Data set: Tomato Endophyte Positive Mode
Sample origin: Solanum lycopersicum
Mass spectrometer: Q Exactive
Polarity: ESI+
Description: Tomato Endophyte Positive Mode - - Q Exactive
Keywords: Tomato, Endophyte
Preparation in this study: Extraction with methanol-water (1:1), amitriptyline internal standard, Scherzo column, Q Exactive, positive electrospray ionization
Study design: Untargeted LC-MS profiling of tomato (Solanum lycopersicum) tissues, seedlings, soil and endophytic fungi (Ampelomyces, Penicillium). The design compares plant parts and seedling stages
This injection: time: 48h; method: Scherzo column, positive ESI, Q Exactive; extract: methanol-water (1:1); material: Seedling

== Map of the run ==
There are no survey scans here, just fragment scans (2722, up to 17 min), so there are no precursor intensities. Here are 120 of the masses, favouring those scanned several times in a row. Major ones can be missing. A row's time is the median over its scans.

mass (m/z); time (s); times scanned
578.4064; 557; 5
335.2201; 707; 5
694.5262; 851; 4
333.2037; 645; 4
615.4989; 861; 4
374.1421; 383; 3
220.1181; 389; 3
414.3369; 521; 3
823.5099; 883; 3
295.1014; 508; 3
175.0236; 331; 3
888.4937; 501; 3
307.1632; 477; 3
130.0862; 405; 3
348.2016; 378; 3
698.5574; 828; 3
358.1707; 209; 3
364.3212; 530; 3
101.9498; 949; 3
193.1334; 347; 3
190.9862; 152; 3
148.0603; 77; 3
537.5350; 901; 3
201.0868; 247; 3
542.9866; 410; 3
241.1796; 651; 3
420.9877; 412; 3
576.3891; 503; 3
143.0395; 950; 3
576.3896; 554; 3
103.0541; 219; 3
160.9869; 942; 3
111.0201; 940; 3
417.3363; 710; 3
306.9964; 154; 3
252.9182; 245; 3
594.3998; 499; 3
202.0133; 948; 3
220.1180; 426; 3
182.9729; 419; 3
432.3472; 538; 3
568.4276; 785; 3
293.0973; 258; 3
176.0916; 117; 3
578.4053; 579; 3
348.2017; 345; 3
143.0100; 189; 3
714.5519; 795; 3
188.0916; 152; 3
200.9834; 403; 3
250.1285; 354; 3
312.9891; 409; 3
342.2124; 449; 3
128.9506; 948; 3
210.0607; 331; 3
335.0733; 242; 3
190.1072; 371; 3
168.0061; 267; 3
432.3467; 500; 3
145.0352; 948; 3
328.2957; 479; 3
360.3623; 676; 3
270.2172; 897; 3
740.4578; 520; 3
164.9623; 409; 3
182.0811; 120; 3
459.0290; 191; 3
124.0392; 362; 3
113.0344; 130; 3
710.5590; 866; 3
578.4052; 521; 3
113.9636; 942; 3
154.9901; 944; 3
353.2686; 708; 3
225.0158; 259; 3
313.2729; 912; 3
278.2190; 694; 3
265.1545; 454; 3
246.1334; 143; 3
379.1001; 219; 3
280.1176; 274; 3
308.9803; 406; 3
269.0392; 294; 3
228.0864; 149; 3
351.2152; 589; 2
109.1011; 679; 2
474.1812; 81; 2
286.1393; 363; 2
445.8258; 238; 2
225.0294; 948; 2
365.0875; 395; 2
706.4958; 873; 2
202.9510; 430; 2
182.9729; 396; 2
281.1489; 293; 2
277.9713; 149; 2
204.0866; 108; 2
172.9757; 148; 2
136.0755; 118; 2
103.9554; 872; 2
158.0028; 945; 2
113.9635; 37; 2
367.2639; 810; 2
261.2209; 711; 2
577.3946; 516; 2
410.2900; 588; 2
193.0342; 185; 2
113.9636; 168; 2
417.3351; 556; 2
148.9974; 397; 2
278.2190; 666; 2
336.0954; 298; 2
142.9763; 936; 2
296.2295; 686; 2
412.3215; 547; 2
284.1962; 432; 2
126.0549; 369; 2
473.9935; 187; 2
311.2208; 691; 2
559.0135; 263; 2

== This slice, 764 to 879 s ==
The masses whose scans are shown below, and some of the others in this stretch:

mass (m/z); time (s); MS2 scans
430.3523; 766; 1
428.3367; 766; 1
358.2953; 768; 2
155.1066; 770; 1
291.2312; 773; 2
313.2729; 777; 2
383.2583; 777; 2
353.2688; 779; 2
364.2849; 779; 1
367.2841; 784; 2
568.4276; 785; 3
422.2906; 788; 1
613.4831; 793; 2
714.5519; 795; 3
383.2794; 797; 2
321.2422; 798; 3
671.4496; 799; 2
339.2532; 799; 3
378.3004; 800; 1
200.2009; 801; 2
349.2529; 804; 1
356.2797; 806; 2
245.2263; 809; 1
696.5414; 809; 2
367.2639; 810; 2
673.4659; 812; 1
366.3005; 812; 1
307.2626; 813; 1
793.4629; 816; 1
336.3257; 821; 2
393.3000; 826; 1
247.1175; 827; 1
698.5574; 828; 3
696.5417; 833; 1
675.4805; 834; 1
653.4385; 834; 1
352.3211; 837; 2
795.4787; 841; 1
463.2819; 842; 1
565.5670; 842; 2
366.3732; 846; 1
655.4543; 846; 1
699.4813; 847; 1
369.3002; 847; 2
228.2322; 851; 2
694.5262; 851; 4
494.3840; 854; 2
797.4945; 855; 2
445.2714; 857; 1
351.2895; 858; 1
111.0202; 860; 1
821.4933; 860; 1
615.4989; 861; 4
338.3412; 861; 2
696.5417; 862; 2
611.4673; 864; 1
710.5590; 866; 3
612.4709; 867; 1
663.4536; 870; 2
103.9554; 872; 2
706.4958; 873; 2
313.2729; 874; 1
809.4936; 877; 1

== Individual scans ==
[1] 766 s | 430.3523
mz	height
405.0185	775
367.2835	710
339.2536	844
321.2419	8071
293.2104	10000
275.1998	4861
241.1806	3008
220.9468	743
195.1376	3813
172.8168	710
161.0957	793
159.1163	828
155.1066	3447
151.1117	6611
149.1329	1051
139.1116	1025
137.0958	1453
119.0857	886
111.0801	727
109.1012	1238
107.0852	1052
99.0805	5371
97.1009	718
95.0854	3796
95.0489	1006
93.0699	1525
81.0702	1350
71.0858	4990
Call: Fragments with one fitting formula: 159.1163 C12H15+, 155.1066 C9H15O2+, 151.1117 C10H15O+, 149.1329 C11H17+, 139.1116 C9H15O+, 137.0958 C9H13O+, 119.0857 C9H11+, 111.0801 C7H11O+, 109.1012 C8H13+, 107.0852 C8H11+, 99.0805 C6H11O+, 97.1009 C7H13+, 95.0854 C7H11+, 95.0489 C6H7O+, 93.0699 C7H9+, 81.0702 C6H9+, 71.0858 C5H11+. Ranked ion formulas (unconfirmed): C24H48NO5+, score 0.47. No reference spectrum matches.

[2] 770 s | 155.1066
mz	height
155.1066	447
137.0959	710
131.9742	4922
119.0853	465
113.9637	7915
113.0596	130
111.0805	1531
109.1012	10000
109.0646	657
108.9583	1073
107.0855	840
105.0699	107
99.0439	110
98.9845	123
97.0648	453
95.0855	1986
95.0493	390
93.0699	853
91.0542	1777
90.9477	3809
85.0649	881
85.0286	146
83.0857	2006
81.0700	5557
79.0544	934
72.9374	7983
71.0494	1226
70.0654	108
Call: Likely formula C9H14O2 ([M+H]+, ion C9H15O2+). Much of the strong signal is not assigned to this ion.

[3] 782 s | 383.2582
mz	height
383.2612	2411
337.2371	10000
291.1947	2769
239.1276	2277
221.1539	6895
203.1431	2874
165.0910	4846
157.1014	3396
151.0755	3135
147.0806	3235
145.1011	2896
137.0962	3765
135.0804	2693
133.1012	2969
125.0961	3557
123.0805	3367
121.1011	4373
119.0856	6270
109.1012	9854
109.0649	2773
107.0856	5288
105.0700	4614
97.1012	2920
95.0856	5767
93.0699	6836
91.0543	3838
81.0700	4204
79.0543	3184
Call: Composition C25H35O3+; not identified further. (p = 0.99). Likely class: Prenol lipids.
Annotated peaks:
  383.2612 precursor
  291.1947 C18H27O3+ loss of C7H8
  221.1539 C14H21O2+
  203.1431 C14H19O+
  165.0910 C10H13O2+
  157.1014 C12H13+
  151.0755 C9H11O2+
  147.0806 C10H11O+
  145.1011 C11H13+
  137.0962 C9H13O+
  135.0804 C9H11O+
  133.1012 C10H13+
  125.0961 C8H13O+
  123.0805 C8H11O+
  121.1011 C9H13+
  119.0856 C9H11+
  109.1012 C8H13+
  109.0649 C7H9O+
  107.0856 C8H11+
  105.0700 C8H9+
  97.1012 C7H13+
  95.0856 C7H11+
  93.0699 C7H9+
  91.0543 C7H7+
  81.0700 C6H9+
  79.0543 C6H7+

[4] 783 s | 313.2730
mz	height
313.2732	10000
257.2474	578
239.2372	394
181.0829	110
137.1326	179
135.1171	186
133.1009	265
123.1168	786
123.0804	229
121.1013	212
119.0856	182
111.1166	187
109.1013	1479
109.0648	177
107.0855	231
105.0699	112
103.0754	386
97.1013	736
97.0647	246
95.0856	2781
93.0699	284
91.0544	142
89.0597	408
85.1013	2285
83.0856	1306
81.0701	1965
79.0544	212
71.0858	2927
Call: Probably MG 16:0, C19H38O4, as [M+H-H2O]+. (p = 0.78).
Annotated peaks:
  313.2732 precursor
  257.2474 C16H33O2+ loss of C3H4O
  239.2372 C16H31O+ loss of C3H6O2
  137.1326 C10H17+
  135.1171 C10H15+
  133.1009 C10H13+
  123.1168 C9H15+
  123.0804 C8H11O+
  121.1013 C9H13+
  119.0856 C9H11+
  111.1166 C8H15+
  109.1013 C8H13+
  109.0648 C7H9O+
  107.0855 C8H11+
  103.0754 C5H11O2+
  97.1013 C7H13+
  97.0647 C6H9O+
  95.0856 C7H11+
  93.0699 C7H9+
  91.0544 C7H7+
  85.1013 C6H13+
  83.0856 C6H11+
  81.0701 C6H9+
  79.0544 C6H7+
  71.0858 C5H11+

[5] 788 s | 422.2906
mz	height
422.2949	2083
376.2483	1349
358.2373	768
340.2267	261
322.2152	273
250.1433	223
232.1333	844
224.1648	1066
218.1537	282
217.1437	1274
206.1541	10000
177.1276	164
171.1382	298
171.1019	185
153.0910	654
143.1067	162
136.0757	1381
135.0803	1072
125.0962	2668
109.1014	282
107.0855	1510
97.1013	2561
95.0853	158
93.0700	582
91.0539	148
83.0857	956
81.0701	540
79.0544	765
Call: Likely formula C24H39NO5 ([M+H]+, ion C24H40NO5+). (p = 0.88).
Annotated peaks:
  422.2949 precursor
  376.2483 C22H34NO4+ loss of C2H6O
  358.2373 C22H32NO3+
  232.1333 C14H18NO2+
  224.1648 C13H22NO2+
  217.1437 C11H21O4+
  206.1541 C13H20NO+
  153.0910 C9H13O2+
  136.0757 C8H10NO+
  135.0803 C9H11O+
  125.0962 C8H13O+
  107.0855 C8H11+
  97.1013 C7H13+
  93.0700 C7H9+
  83.0857 C6H11+
  81.0701 C6H9+
  79.0544 C6H7+

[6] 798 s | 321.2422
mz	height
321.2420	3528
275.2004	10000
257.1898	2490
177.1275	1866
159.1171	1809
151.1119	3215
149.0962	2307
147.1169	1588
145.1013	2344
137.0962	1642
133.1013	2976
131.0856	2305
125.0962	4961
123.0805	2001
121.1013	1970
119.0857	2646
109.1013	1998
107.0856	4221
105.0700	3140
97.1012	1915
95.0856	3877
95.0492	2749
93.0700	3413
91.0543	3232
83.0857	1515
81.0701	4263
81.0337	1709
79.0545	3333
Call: Tentatively the lipid FA 18:4;O ethyl ester (C20H32O3, [M+H]+). (p = 0.69).
Annotated peaks:
  321.2420 precursor
  275.2004 C18H27O2+ loss of C2H6O
  257.1898 C18H25O+
  177.1275 C12H17O+
  159.1171 C12H15+
  151.1119 C10H15O+
  149.0962 C10H13O+
  147.1169 C11H15+
  145.1013 C11H13+
  137.0962 C9H13O+
  133.1013 C10H13+
  131.0856 C10H11+
  125.0962 C8H13O+
  123.0805 C8H11O+
  121.1013 C9H13+
  119.0857 C9H11+
  109.1013 C8H13+
  107.0856 C8H11+
  105.0700 C8H9+
  97.1012 C7H13+
  95.0856 C7H11+
  95.0492 C6H7O+
  93.0700 C7H9+
  91.0543 C7H7+
  83.0857 C6H11+
  81.0701 C6H9+
  81.0337 C5H5O+
  79.0545 C6H7+

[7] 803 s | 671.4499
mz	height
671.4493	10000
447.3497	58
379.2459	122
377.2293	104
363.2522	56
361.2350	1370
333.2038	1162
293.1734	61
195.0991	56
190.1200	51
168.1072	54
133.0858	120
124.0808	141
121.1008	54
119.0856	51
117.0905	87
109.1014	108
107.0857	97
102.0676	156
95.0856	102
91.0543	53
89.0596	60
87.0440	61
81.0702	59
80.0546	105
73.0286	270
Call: Fragments with one fitting formula: 133.0858 C6H13O3+, 109.1014 C8H13+, 107.0857 C8H11+, 95.0856 C7H11+, 73.0286 C3H5O2+. Ranked ion formulas (unconfirmed): C38H64NaO8+, score 0.10. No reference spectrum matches.

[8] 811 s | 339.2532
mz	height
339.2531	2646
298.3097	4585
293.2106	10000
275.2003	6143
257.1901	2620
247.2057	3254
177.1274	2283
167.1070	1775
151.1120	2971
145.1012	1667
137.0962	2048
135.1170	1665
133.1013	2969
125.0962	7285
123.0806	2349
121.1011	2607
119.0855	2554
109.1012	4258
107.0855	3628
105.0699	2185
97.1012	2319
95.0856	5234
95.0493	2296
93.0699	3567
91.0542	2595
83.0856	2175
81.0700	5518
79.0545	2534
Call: Tentatively the lipid FA 18:3;O2 ethyl ester (C20H34O4, [M+H]+). (p = 0.50).
Annotated peaks:
  339.2531 precursor
  293.2106 C18H29O3+ loss of C2H6O
  275.2003 C18H27O2+
  257.1901 C18H25O+
  247.2057 C17H27O+ loss of C3H8O3
  177.1274 C12H17O+
  167.1070 C10H15O2+
  151.1120 C10H15O+
  145.1012 C11H13+
  137.0962 C9H13O+
  135.1170 C10H15+
  133.1013 C10H13+
  125.0962 C8H13O+
  123.0806 C8H11O+
  121.1011 C9H13+
  119.0855 C9H11+
  109.1012 C8H13+
  107.0855 C8H11+
  105.0699 C8H9+
  97.1012 C7H13+
  95.0856 C7H11+
  95.0493 C6H7O+
  93.0699 C7H9+
  91.0542 C7H7+
  83.0856 C6H11+
  81.0700 C6H9+
  79.0545 C6H7+

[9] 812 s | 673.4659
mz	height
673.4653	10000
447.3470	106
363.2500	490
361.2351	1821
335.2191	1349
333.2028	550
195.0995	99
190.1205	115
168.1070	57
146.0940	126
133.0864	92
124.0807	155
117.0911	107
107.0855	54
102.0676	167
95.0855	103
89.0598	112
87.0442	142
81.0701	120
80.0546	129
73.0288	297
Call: Fragments with one fitting formula: 133.0864 C6H13O3+, 117.0911 C6H13O2+, 95.0855 C7H11+, 89.0598 C4H9O2+, 87.0442 C4H7O2+, 81.0701 C6H9+, 73.0288 C3H5O2+. No formula scored well. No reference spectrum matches.

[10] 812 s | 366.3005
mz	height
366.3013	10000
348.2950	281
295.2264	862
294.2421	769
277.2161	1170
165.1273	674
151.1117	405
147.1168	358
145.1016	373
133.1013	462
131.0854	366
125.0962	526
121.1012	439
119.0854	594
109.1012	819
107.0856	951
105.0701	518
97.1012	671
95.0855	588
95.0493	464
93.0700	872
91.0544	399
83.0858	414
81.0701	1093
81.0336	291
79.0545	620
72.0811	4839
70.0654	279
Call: Composition C22H40NO3+; not identified further. (p = 0.99).
Annotated peaks:
  366.3013 precursor
  295.2264 C18H31O3+ loss of C4H9N
  294.2421 C18H32NO2+ loss of C4H8O
  277.2161 C18H29O2+ loss of C4H11NO
  165.1273 C11H17O+
  151.1117 C10H15O+
  147.1168 C11H15+
  145.1016 C11H13+
  133.1013 C10H13+
  131.0854 C10H11+
  125.0962 C8H13O+
  121.1012 C9H13+
  119.0854 C9H11+
  109.1012 C8H13+
  107.0856 C8H11+
  105.0701 C8H9+
  97.1012 C7H13+
  95.0855 C7H11+
  95.0493 C6H7O+
  93.0700 C7H9+
  91.0544 C7H7+
  83.0858 C6H11+
  81.0701 C6H9+
  81.0336 C5H5O+
  79.0545 C6H7+
  72.0811 C4H10N+
  70.0654 C4H8N+

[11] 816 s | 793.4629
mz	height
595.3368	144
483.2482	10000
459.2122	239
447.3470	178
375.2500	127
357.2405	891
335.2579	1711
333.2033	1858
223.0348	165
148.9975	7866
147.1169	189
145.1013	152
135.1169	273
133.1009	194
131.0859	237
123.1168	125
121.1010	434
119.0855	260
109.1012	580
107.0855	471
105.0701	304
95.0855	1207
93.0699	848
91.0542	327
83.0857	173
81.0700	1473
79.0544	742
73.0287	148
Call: Fragments with one fitting formula: 109.1012 C8H13+, 95.0855 C7H11+, 93.0699 C7H9+, 81.0700 C6H9+, 79.0544 C6H7+. No formula scored well. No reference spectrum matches.

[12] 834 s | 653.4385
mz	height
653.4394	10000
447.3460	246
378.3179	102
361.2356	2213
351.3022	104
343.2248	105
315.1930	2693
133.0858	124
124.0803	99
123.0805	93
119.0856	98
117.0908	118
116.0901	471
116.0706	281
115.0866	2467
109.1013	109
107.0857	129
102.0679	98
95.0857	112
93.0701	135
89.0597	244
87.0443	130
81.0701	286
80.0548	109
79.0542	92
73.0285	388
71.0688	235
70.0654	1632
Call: Fragments with one fitting formula: 116.0706 C5H10NO2+, 115.0866 C5H11N2O+, 93.0701 C7H9+, 89.0597 C4H9O2+, 81.0701 C6H9+, 73.0285 C3H5O2+, 70.0654 C4H8N+. No formula scored well. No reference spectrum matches.

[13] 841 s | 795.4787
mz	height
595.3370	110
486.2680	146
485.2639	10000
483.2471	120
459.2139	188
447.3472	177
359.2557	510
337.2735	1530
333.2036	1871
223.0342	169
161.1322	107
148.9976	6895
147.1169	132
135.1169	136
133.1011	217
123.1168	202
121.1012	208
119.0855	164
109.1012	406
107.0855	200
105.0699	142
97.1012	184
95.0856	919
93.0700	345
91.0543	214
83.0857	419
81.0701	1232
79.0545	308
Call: Fragments with one fitting formula: 95.0856 C7H11+, 81.0701 C6H9+. No formula scored well. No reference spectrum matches.

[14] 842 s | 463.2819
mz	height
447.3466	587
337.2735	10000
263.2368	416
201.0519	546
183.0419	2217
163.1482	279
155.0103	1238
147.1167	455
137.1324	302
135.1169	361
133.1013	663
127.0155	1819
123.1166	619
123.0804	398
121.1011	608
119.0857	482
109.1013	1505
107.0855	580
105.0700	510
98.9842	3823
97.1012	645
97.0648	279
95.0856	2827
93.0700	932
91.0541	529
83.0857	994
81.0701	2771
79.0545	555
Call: [M+H]+ of C23H43O7P; a weak lead is CCCCCC=CCC=CCCCCCCCC(=O)OCC(O)COP(=O)(O)OCC or something close to it. (p = 0.52). Likely class: Glycerophospholipids.
Structure candidates for C23H43O7P [M+H]+, most likely first:
  CCCCCC=CCC=CCCCCCCCC(=O)OCC(O)COP(=O)(O)OCC (0.42)
  CCCCCC=CCC=CCCCCCCCC(=O)OC(CO)COP(=O)(O)OCC (in silico) (0.03)
  none of these (0.55)
Annotated peaks:
  337.2735 C21H37O3+
  263.2368 C18H31O+
  201.0519 C5H14O6P+
  183.0419 C5H12O5P+
  155.0103 C3H8O5P+
  147.1167 C11H15+
  133.1013 C10H13+
  127.0155 C2H8O4P+
  123.1166 C9H15+
  121.1011 C9H13+
  119.0857 C9H11+
  109.1013 C8H13+
  107.0855 C8H11+
  105.0700 C8H9+
  98.9842 H4O4P+
  97.1012 C7H13+
  95.0856 C7H11+
  93.0700 C7H9+
  91.0541 C7H7+
  83.0857 C6H11+
  81.0701 C6H9+
  79.0545 C6H7+

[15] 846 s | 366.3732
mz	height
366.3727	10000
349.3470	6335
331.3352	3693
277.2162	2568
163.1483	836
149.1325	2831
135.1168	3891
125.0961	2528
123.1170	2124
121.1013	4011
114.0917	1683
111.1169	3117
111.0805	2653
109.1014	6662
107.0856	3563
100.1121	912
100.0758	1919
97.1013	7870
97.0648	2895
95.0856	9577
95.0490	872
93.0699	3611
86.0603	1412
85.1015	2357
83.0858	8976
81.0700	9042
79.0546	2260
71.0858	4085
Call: Likely formula C24H47NO ([M+H]+, ion C24H48NO+). (p = 0.92). Likely class: Fatty Acyls.
Annotated peaks:
  366.3727 precursor
  349.3470 C24H45O+ loss of NH3
  331.3352 C24H43+ loss of H2O + NH3
  163.1483 C12H19+
  149.1325 C11H17+
  135.1168 C10H15+
  125.0961 C8H13O+
  123.1170 C9H15+
  121.1013 C9H13+
  114.0917 C6H12NO+
  111.1169 C8H15+
  111.0805 C7H11O+
  109.1014 C8H13+
  107.0856 C8H11+
  100.1121 C6H14N+
  100.0758 C5H10NO+
  97.1013 C7H13+
  97.0648 C6H9O+
  95.0856 C7H11+
  95.0490 C6H7O+
  93.0699 C7H9+
  86.0603 C4H8NO+
  85.1015 C6H13+
  83.0858 C6H11+
  81.0700 C6H9+
  79.0546 C6H7+
  71.0858 C5H11+

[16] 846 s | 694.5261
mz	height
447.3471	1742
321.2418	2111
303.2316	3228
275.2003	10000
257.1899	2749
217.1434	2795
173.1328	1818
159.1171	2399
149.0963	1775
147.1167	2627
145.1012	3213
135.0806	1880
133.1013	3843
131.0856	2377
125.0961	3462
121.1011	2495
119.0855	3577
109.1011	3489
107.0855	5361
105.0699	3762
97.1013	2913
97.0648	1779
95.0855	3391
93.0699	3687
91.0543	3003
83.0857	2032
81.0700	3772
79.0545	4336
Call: Ranked ion formulas (unconfirmed): C40H72NO8+, score 0.50. The first would be C40H71NO8 as [M+H]+. Assuming C40H72NO8+: peaks explained: 447.3471 C28H47O4+, 321.2418 C20H33O3+, 303.2316 C20H31O2+, 275.2003 C18H27O2+, 257.1899 C18H25O+, 217.1434 C11H21O4+, 173.1328 C13H17+, 159.1171 C12H15+, 149.0963 C10H13O+, 147.1167 C11H15+, 145.1012 C11H13+, 135.0806 C9H11O+, 133.1013 C10H13+, 131.0856 C10H11+, 125.0961 C8H13O+, 121.1011 C9H13+, 119.0855 C9H11+, 109.1011 C8H13+, 107.0855 C8H11+, 105.0699 C8H9+, 97.1013 C7H13+, 97.0648 C6H9O+, 95.0855 C7H11+, 93.0699 C7H9+, 91.0543 C7H7+, 83.0857 C6H11+, 81.0700 C6H9+, 79.0545 C6H7+. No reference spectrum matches.

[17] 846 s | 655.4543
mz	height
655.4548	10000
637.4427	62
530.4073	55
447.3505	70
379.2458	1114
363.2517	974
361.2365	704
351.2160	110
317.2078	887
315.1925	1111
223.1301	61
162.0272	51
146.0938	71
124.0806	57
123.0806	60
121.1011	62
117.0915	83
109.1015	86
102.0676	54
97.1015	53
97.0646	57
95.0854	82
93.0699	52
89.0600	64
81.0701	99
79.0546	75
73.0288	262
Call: Tentative composition C38H64NaO7+. (p = 0.66).
Annotated peaks:
  655.4548 precursor
  637.4427 C38H62NaO6+ loss of H2O
  379.2458 C20H36NaO5+
  361.2365 C22H33O4+
  351.2160 C20H31O5+
  317.2078 C18H30NaO3+
  315.1925 C18H28NaO3+
  223.1301 C11H20NaO3+
  123.0806 C8H11O+
  121.1011 C9H13+
  117.0915 C6H13O2+
  109.1015 C8H13+
  97.1015 C7H13+
  97.0646 C6H9O+
  95.0854 C7H11+
  93.0699 C7H9+
  81.0701 C6H9+
  79.0546 C6H7+
  73.0288 C3H5O2+

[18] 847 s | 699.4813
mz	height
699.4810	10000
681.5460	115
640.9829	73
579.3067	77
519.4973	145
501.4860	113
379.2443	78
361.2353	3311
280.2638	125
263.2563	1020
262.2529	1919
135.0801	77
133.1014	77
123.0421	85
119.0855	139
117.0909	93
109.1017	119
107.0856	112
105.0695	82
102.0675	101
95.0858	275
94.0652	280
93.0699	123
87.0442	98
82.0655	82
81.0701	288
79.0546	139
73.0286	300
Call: Fragments with one fitting formula: 95.0858 C7H11+, 94.0652 C6H8N+, 81.0701 C6H9+, 73.0286 C3H5O2+. No formula scored well. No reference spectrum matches.

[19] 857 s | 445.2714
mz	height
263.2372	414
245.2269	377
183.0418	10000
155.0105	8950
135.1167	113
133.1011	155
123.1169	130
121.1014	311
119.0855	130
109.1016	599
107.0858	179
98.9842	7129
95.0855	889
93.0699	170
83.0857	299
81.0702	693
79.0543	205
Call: Tentative composition C23H42O6P+. Another ion of the same compound would help confirm this. (p = 0.78).
Annotated peaks:
  263.2372 C18H31O+
  183.0418 C5H12O5P+
  155.0105 C3H8O5P+
  109.1016 C8H13+
  98.9842 H4O4P+
  95.0855 C7H11+
  81.0702 C6H9+

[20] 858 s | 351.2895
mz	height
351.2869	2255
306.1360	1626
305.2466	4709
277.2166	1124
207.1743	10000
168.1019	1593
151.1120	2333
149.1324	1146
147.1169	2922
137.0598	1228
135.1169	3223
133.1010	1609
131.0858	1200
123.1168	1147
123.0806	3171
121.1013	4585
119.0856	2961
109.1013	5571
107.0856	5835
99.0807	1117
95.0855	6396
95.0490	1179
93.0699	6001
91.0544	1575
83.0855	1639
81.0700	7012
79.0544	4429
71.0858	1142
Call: Fragments with one fitting formula: 151.1120 C10H15O+, 149.1324 C11H17+, 147.1169 C11H15+, 135.1169 C10H15+, 133.1010 C10H13+, 131.0858 C10H11+, 123.1168 C9H15+, 123.0806 C8H11O+, 121.1013 C9H13+, 119.0856 C9H11+, 109.1013 C8H13+, 107.0856 C8H11+, 99.0807 C6H11O+, 95.0855 C7H11+, 95.0490 C6H7O+, 93.0699 C7H9+, 91.0544 C7H7+, 83.0855 C6H11+, 81.0700 C6H9+, 79.0544 C6H7+, 71.0858 C5H11+. No formula scored well. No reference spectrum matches.

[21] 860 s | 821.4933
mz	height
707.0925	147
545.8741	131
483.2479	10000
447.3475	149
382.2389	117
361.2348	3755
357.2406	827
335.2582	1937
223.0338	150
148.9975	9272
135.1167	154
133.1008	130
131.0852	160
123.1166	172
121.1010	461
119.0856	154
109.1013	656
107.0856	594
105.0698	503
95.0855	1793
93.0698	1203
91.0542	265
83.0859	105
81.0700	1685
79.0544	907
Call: Fragments with one fitting formula: 109.1013 C8H13+, 107.0856 C8H11+, 105.0698 C8H9+, 95.0855 C7H11+, 93.0698 C7H9+, 81.0700 C6H9+, 79.0544 C6H7+. No formula scored well. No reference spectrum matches.

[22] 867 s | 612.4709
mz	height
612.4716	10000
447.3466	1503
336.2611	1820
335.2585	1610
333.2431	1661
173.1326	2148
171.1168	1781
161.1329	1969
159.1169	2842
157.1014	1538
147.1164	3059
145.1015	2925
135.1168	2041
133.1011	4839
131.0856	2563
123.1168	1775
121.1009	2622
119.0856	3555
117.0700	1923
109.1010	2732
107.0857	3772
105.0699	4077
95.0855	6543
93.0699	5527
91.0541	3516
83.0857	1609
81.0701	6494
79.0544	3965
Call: Tentative composition C39H63O5+. The selected precursor is its M+1 isotope peak. (p = 0.88)

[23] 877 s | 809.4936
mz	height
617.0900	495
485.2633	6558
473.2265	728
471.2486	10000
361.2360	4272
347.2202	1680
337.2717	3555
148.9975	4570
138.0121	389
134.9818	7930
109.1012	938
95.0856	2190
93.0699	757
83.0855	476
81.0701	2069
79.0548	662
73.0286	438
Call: Fragments with one fitting formula: 109.1012 C8H13+, 95.0856 C7H11+, 93.0699 C7H9+, 81.0701 C6H9+, 79.0548 C6H7+. No formula scored well. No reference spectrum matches.

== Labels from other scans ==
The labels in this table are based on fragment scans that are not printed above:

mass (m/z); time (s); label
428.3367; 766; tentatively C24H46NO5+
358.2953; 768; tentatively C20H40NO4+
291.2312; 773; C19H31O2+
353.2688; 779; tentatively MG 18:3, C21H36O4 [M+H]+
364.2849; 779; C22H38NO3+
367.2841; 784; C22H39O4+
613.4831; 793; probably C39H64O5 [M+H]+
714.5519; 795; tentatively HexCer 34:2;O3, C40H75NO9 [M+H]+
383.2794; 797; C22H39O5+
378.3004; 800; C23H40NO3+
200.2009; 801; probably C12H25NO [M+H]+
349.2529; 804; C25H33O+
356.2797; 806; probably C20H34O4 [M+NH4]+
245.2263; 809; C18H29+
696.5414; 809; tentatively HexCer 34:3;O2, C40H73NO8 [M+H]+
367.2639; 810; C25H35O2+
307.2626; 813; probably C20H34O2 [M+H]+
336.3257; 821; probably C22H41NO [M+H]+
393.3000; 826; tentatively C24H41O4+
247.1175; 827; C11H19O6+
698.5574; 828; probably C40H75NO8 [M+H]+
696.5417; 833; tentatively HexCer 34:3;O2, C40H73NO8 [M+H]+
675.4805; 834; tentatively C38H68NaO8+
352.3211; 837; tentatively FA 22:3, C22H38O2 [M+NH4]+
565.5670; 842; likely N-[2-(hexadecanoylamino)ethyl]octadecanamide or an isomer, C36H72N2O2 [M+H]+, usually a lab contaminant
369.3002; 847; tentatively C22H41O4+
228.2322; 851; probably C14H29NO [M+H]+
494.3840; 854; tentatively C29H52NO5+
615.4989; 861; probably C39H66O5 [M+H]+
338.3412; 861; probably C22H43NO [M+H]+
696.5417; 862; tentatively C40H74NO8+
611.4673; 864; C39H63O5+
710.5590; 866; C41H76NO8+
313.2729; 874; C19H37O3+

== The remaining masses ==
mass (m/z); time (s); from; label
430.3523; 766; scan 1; unknown
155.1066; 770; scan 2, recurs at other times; probably C9H14O2 [M+H]+ (the spectrum may be mixed) (perhaps background, or a peak's tail)
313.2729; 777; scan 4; likely MG 16:0, C19H38O4 [M+H-H2O]+
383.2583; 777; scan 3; C25H35O3+
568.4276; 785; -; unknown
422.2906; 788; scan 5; probably C24H39NO5 [M+H]+
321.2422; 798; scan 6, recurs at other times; tentatively FA 18:4;O ethyl ester, C20H32O3 [M+H]+ (perhaps background, or a peak's tail)
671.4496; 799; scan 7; unknown
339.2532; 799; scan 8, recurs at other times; tentatively FA 18:3;O2 ethyl ester, C20H34O4 [M+H]+ (perhaps background, or a peak's tail)
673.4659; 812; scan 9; unknown
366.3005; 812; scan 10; C22H40NO3+
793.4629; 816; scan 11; unknown
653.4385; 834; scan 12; unknown
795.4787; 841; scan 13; unknown
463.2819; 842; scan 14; tentatively CCCCCC=CCC=CCCCCCCCC(=O)OCC(O)COP(=O)(O)OCC or an isomer, C23H43O7P [M+H]+
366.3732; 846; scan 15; probably C24H47NO [M+H]+
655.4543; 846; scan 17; tentatively C38H64NaO7+
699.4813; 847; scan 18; unknown
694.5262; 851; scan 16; unknown
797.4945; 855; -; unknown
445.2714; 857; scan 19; tentatively C23H42O6P+
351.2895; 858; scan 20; unknown
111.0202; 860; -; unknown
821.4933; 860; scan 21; unknown
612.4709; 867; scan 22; perhaps an isotope peak of C39H63O5+
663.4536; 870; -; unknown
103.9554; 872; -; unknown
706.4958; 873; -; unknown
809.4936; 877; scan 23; unknown